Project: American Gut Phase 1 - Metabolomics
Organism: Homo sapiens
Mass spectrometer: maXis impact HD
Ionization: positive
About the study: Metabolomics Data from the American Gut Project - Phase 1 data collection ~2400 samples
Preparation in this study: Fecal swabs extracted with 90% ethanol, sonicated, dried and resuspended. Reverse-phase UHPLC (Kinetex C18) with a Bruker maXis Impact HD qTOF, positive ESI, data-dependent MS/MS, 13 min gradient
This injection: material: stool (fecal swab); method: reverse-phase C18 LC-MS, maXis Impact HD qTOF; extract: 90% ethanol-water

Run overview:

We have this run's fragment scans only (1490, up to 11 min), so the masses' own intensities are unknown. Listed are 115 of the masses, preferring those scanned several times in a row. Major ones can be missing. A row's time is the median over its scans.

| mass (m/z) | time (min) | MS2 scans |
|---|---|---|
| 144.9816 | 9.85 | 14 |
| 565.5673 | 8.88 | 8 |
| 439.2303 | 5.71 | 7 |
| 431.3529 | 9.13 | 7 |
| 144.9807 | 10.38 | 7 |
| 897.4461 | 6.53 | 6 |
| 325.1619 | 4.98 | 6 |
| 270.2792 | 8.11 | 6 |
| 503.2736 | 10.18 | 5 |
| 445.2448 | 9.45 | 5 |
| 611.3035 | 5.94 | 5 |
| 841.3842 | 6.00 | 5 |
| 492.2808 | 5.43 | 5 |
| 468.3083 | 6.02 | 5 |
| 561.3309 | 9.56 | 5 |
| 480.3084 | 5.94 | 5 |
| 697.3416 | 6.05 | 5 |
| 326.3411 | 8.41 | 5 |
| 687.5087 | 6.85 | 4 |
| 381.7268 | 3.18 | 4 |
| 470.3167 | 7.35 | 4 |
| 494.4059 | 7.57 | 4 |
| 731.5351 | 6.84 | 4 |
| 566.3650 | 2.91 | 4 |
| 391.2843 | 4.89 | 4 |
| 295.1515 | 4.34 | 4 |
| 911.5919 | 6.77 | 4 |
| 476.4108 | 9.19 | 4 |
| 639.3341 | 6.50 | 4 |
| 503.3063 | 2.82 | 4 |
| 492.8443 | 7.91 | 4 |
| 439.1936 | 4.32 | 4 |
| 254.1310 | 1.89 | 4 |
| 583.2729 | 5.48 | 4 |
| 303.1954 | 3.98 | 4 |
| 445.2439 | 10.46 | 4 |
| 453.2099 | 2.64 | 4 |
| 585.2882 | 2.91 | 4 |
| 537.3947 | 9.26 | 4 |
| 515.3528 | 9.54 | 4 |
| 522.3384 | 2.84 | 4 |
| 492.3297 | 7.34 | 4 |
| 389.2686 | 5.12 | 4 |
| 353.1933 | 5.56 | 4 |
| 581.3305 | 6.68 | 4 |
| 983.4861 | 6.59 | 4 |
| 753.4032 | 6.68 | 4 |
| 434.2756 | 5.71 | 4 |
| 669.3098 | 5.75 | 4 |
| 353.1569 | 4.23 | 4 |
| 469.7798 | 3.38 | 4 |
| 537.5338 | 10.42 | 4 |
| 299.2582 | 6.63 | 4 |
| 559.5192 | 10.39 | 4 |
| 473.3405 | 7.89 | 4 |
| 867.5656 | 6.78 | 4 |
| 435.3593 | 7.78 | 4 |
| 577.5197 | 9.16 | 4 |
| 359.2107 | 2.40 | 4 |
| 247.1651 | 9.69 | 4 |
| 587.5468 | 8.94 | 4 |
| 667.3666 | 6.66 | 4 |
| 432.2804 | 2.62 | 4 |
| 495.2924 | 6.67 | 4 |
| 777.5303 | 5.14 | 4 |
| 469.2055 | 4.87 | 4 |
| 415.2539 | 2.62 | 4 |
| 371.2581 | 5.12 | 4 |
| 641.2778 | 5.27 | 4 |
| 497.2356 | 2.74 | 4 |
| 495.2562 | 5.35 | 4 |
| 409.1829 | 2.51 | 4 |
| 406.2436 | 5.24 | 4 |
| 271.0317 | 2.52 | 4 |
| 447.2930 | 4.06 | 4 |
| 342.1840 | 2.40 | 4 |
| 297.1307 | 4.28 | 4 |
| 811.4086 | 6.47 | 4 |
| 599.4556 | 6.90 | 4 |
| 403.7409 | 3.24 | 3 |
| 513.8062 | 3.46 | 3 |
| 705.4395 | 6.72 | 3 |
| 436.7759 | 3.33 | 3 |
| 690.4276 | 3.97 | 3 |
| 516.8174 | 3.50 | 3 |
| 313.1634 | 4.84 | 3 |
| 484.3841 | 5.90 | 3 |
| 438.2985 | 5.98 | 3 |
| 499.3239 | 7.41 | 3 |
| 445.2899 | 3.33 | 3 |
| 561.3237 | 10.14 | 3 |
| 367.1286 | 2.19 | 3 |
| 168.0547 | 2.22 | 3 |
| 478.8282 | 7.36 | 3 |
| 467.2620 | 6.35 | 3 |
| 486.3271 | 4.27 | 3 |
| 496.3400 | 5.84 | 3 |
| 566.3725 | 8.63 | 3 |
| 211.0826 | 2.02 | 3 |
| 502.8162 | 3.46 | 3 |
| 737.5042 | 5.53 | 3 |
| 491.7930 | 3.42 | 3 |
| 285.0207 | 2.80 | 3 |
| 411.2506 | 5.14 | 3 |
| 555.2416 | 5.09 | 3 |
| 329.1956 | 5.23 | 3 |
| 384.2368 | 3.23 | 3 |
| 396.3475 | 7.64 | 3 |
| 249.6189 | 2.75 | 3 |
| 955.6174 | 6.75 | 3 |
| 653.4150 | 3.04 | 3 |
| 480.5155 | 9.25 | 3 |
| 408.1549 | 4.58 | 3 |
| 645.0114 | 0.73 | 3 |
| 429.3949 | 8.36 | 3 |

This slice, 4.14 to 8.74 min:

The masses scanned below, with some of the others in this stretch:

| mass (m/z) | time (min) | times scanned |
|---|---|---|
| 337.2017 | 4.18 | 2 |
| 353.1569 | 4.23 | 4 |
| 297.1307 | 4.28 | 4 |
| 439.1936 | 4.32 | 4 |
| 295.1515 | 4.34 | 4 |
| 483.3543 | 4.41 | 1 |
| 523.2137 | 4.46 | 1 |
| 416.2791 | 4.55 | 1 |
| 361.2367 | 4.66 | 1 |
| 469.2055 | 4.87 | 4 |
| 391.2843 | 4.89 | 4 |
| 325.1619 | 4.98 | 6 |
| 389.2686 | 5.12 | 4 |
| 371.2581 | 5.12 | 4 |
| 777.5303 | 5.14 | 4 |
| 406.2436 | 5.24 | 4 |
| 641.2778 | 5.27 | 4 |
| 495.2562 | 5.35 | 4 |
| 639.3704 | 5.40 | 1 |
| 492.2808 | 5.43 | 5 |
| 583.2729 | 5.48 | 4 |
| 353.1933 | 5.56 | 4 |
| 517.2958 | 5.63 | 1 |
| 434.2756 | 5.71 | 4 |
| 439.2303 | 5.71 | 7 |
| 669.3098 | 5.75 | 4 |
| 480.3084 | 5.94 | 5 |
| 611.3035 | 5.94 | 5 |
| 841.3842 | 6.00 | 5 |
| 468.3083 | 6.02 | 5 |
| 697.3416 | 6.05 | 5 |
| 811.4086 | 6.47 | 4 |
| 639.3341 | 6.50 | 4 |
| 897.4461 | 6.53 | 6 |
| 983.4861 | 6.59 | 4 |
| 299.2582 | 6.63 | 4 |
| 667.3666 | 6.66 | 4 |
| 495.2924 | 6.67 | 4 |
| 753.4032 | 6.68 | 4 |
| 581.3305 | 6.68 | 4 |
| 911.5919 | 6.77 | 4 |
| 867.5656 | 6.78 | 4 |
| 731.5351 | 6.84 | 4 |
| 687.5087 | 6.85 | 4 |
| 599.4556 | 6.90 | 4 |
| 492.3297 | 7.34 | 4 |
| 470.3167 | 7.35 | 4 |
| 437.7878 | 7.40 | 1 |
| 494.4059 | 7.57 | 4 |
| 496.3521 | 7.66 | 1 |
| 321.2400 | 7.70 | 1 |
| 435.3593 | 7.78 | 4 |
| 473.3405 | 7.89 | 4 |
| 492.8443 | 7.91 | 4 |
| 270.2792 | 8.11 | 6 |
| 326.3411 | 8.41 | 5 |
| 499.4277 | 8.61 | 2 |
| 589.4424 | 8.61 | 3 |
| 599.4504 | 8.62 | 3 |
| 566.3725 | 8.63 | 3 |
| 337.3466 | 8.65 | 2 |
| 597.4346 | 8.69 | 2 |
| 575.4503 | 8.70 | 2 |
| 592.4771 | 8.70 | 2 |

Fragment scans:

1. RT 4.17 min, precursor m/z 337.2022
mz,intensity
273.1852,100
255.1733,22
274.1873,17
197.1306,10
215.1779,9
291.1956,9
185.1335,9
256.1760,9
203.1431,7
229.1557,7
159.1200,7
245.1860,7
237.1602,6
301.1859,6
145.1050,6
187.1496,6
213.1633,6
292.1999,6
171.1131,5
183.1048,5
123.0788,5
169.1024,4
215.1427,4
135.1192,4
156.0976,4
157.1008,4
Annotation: Ion C19H29O5+, likely [M+H]+ of C19H28O5; structure open. Estimated probability 0.87.
Peak formulas, by exact mass: 157.1008 C12H13+; 203.1431 C14H19O+; 213.1633 C16H21+; 215.1427 C15H19O+; 215.1779 C16H23+; 255.1733 C18H23O+; 273.1852 C18H25O2+ (loss of CH2O2 + H2O); 291.1956 C18H27O3+ (loss of CH2O2)

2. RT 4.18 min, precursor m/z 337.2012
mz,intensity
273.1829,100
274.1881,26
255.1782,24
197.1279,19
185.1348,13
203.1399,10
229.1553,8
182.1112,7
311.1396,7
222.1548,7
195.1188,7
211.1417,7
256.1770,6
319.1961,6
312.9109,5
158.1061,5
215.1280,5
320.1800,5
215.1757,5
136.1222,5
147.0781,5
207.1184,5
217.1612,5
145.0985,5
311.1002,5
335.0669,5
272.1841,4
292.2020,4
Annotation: Ion formula probably C19H29O5+. A better scan would help confirm this. Estimated probability 0.75.
Peak formulas, by exact mass: 215.1280 C11H19O4+; 273.1829 C18H25O2+ (loss of CH2O2 + H2O)

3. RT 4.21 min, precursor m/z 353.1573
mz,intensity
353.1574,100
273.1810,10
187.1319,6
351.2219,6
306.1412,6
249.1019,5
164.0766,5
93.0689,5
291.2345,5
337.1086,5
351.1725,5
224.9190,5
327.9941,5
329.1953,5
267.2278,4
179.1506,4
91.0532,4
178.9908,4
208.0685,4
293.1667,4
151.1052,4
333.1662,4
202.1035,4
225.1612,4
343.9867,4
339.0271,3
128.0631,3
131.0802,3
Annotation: Ion formula probably C16H26NaO7+. A better scan would help confirm this.

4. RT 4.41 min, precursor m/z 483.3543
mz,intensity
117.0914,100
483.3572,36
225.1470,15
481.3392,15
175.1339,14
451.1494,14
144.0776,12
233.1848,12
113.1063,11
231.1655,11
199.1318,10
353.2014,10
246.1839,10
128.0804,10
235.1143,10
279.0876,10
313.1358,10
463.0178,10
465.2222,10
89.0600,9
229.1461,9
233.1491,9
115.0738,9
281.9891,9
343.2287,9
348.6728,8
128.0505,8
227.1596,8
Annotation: Tentatively PPG (8), CC(O)COC(C)COC(C)COC(C)COC(C)COC(C)COC(C)COC(C)CO (C24H50O9, [M+H]+). Estimated probability 0.52.
Structure candidates for C24H50O9 [M+H]+, most likely first: PPG (8), CC(O)COC(C)COC(C)COC(C)COC(C)COC(C)COC(C)COC(C)CO: 52%; something else: 48%
Peak formulas, by exact mass: 89.0600 C4H9O2+; 117.0914 C6H13O2+; 199.1318 C11H19O3+; 225.1470 C13H21O3+; 483.3572 precursor

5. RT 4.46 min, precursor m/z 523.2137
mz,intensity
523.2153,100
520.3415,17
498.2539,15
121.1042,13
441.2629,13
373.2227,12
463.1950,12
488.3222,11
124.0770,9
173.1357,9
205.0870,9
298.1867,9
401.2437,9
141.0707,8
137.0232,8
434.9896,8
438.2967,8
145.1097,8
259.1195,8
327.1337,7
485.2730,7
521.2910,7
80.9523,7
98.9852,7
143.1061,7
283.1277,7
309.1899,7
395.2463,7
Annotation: Ion formula probably C24H36NaO11+. A better scan would help confirm this.

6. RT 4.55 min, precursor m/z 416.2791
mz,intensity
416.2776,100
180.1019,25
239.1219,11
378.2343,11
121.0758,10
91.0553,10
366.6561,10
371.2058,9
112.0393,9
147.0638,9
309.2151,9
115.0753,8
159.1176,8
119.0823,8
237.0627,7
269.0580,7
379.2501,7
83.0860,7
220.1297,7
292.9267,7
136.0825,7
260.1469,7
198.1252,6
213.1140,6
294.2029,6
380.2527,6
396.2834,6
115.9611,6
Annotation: Fragments with one fitting formula: 121.0758 C7H9N2+, 112.0393 C5H6NO2+, 83.0860 C6H11+.

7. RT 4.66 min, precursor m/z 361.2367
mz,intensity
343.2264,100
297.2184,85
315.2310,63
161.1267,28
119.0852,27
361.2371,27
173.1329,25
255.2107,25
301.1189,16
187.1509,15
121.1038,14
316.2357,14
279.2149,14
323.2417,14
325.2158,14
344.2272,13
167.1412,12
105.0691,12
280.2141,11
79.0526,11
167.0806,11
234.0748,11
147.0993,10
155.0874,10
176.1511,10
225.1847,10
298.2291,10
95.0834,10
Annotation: Ion C22H33O4+, likely [M+H]+ of C22H32O4; structure open.

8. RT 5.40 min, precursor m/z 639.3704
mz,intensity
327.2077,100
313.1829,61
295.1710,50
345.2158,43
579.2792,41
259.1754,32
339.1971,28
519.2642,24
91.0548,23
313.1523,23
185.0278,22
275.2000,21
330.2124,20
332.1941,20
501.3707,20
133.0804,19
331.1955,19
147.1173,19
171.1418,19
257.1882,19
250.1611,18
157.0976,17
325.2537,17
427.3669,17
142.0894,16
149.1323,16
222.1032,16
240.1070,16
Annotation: Fragments with one fitting formula: 149.1323 C11H17+, 147.1173 C11H15+, 91.0548 C7H7+.

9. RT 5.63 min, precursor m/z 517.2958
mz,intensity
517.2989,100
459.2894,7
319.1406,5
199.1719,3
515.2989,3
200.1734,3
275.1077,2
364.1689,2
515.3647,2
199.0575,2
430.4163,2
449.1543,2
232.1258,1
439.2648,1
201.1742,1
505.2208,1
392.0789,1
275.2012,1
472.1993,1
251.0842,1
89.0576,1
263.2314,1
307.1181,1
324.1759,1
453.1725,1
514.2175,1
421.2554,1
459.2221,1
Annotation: Ion formula probably C24H46NaO10+. Another ion of the same compound would help confirm this.

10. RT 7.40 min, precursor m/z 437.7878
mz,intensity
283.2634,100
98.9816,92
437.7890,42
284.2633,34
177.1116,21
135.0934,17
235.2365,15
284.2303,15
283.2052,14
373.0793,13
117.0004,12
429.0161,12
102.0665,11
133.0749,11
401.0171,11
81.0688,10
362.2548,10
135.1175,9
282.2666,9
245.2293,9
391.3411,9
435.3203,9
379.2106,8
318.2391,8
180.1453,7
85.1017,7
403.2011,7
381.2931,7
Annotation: Fragments with one fitting formula: 135.1175 C10H15+, 133.0749 C8H9N2+, 85.1017 C6H13+.

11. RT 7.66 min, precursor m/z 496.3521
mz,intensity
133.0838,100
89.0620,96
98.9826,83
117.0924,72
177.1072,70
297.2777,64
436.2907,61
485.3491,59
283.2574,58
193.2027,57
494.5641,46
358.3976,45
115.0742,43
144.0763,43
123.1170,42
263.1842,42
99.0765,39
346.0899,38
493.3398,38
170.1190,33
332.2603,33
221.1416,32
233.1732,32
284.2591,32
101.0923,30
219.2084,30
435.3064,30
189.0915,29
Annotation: Fragments with one fitting formula: 144.0763 C5H10N3O2+, 123.1170 C9H15+.

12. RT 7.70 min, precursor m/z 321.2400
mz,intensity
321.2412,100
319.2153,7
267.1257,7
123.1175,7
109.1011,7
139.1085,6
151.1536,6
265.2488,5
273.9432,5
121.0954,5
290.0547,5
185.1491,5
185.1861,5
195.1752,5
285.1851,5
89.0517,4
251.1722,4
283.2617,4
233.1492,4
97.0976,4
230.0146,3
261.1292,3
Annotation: Ion formula probably C18H34NaO3+. A better scan would help confirm this.

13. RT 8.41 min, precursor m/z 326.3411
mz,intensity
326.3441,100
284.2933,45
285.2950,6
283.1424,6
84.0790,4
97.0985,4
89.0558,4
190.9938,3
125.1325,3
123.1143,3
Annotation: Neutral losses: C3H6 to 284.2933. Fragments with one fitting formula: 125.1325 C9H17+. Candidate ion formulas, none certain: C21H44NO+ 0.50.

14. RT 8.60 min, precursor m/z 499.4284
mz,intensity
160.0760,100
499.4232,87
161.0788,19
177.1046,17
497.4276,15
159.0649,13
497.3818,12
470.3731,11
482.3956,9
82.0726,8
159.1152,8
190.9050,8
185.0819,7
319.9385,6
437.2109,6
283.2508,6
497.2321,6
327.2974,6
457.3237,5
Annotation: Tentatively N-behenoyl-5-hydroxytryptamide, CCCCCCCCCCCCCCCCCCCCCC(=O)NCCc1c[nH]c2ccc(O)cc12 or a related isomer (C32H54N2O2, [M+H]+). A better scan would help confirm this. Estimated probability 0.69.
Structure candidates for C32H54N2O2 [M+H]+, most likely first: N-behenoyl-5-hydroxytryptamide, CCCCCCCCCCCCCCCCCCCCCC(=O)NCCc1c[nH]c2ccc(O)cc12: 46%; something else: 54%
Peak formulas, by exact mass: 160.0760 C10H10NO+; 482.3956 C32H52NO2+ (loss of NH3); 499.4232 precursor

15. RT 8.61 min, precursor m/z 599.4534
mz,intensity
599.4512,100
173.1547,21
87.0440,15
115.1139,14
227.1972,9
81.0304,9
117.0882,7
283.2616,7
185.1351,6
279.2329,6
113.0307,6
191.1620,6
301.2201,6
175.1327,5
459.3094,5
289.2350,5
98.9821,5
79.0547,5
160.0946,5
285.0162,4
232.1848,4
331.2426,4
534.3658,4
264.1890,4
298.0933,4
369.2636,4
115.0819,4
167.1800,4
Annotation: Ion formula probably C32H64NaO8+. Another ion of the same compound would help confirm this.

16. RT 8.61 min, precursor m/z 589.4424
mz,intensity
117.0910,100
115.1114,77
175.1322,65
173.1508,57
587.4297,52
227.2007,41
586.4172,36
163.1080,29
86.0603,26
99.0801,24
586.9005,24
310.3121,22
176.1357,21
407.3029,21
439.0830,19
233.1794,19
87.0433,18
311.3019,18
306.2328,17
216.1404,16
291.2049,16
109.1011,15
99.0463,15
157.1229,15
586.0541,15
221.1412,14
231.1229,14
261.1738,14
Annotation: Ion formula probably C36H61O6+. A better scan would help confirm this.

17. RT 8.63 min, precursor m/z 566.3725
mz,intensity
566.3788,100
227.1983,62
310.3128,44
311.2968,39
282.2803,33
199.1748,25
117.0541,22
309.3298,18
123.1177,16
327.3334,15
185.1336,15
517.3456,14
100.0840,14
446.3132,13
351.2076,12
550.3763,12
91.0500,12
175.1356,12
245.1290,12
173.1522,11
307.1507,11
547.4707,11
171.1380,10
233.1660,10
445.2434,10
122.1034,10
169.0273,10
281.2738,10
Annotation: Fragments with one fitting formula: 171.1380 C10H19O2+, 117.0541 C5H9O3+.

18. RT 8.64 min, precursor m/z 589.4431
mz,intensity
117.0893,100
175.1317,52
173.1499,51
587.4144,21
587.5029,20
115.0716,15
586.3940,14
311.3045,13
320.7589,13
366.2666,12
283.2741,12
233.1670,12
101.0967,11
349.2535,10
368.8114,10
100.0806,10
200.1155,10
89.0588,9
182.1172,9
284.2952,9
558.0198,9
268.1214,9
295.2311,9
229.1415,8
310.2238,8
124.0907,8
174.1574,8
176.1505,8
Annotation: Ion formula probably C36H61O6+. A better scan would help confirm this. Much of the strong signal is not assigned to this ion.

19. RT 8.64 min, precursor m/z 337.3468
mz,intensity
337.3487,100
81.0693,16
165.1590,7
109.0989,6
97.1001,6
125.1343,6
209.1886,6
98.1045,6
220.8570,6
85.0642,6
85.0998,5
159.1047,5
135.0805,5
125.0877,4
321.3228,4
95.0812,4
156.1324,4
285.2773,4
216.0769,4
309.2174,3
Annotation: Fragments with one fitting formula: 135.0805 C9H11O+, 97.1001 C7H13+, 81.0693 C6H9+.

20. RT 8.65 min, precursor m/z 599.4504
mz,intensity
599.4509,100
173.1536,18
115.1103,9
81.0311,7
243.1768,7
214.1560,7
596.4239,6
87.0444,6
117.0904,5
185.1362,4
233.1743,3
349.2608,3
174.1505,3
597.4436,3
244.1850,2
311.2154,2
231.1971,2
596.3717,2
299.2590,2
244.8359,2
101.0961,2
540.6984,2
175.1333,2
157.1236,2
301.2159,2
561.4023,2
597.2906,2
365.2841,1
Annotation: Ion formula probably C32H64NaO8+. Another ion of the same compound would help confirm this. Estimated probability 0.74.
Peak formulas, by exact mass: 81.0311 C3H6NaO+; 87.0444 C4H7O2+; 101.0961 C6H13O+; 117.0904 C6H13O2+; 173.1536 C10H21O2+; 175.1333 C9H19O3+; 233.1743 C12H25O4+; 299.2590 C18H35O3+; 301.2159 C20H29O2+

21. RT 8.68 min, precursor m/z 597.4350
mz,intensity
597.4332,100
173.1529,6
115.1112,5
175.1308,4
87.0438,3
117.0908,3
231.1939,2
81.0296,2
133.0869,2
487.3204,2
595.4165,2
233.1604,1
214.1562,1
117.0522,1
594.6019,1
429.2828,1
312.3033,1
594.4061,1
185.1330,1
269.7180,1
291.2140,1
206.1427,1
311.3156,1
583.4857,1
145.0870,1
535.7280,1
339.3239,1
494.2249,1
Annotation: Ion formula probably C32H62NaO8+. Another ion of the same compound would help confirm this.

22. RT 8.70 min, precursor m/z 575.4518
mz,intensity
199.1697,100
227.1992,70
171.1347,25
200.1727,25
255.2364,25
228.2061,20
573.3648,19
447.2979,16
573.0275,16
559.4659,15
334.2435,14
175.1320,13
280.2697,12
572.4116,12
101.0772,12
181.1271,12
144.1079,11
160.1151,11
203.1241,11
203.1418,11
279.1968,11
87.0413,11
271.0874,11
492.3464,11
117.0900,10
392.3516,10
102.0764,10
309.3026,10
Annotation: Ion formula probably C32H63O8+.

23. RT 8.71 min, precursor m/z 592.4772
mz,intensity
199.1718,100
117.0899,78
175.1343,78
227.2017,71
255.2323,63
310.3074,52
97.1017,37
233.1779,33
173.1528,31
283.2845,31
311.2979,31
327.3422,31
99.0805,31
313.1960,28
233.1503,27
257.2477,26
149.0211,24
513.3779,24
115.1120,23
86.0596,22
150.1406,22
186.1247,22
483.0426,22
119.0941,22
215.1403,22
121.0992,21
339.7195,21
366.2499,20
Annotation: Ion formula probably C32H66NO8+. A better scan would help confirm this.

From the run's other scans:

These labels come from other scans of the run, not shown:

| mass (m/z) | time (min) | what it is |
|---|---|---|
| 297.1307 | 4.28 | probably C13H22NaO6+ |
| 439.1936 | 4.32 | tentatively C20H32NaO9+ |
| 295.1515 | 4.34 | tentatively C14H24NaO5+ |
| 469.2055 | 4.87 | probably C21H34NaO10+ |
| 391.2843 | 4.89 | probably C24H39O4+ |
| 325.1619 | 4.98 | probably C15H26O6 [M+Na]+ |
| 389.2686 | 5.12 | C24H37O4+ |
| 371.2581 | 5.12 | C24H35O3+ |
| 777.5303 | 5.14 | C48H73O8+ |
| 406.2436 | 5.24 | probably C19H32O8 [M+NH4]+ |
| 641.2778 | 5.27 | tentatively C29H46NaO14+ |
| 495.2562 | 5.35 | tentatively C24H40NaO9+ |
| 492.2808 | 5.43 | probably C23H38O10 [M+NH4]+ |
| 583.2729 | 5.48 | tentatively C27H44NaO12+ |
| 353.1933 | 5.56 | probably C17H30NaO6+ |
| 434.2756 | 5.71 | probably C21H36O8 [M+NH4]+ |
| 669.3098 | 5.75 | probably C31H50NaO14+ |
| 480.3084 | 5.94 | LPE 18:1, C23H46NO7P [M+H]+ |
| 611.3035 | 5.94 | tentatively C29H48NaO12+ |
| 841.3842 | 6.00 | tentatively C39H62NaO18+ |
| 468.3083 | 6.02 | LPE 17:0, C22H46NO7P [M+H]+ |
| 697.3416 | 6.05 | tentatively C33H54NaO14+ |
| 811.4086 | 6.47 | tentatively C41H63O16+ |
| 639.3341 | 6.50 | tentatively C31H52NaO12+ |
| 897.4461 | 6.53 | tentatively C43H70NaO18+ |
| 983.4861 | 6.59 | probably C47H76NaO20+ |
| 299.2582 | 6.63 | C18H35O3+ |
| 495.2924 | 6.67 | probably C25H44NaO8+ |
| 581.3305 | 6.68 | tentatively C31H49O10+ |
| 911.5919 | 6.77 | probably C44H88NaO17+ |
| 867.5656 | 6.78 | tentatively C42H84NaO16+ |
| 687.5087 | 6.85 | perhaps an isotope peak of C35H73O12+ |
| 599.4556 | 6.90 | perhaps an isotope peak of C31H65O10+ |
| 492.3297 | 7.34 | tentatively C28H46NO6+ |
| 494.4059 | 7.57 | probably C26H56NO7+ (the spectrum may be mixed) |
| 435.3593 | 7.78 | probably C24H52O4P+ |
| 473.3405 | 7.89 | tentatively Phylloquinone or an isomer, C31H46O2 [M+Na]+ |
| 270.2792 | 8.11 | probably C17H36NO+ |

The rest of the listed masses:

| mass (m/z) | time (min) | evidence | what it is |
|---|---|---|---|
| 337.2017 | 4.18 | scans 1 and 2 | probably C19H28O5 [M+H]+ |
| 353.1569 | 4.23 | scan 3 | tentatively C16H26NaO7+ |
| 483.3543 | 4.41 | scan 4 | tentatively PPG (8), C24H50O9 [M+H]+, usually a lab contaminant |
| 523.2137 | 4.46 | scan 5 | tentatively C24H36NaO11+ |
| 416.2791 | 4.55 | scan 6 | unassigned |
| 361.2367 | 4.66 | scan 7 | probably C22H32O4 [M+H]+ |
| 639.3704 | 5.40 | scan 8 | unassigned |
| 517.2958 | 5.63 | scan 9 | tentatively C24H46NaO10+, in a PEG-type series, so probably a contaminant |
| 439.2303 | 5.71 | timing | probably [M+Na]+ of the molecule that gives 434.2756 (C21H36O8) |
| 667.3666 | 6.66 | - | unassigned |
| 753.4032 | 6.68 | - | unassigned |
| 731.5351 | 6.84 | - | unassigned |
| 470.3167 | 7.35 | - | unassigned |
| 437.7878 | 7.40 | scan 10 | unassigned |
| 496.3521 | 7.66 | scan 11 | unassigned |
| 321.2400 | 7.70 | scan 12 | tentatively C18H34NaO3+ |
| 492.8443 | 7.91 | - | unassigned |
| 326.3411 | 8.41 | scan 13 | unassigned |
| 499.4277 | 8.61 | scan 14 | tentatively N-behenoyl-5-hydroxytryptamide or an isomer, C32H54N2O2 [M+H]+ |
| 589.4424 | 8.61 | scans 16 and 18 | tentatively C36H61O6+ |
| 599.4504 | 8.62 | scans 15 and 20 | tentatively C32H64NaO8+ |
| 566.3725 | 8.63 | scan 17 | unassigned |
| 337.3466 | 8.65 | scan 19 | unassigned |
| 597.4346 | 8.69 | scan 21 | tentatively C32H62NaO8+ |
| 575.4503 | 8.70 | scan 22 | tentatively C32H63O8+ |
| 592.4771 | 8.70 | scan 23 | tentatively C32H66NO8+ |

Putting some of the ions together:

- At 5.71 min, 2 masses probably come from one molecule, C21H36O8: 434.2756 [M+NH4]+ and 439.2303 [M+Na]+.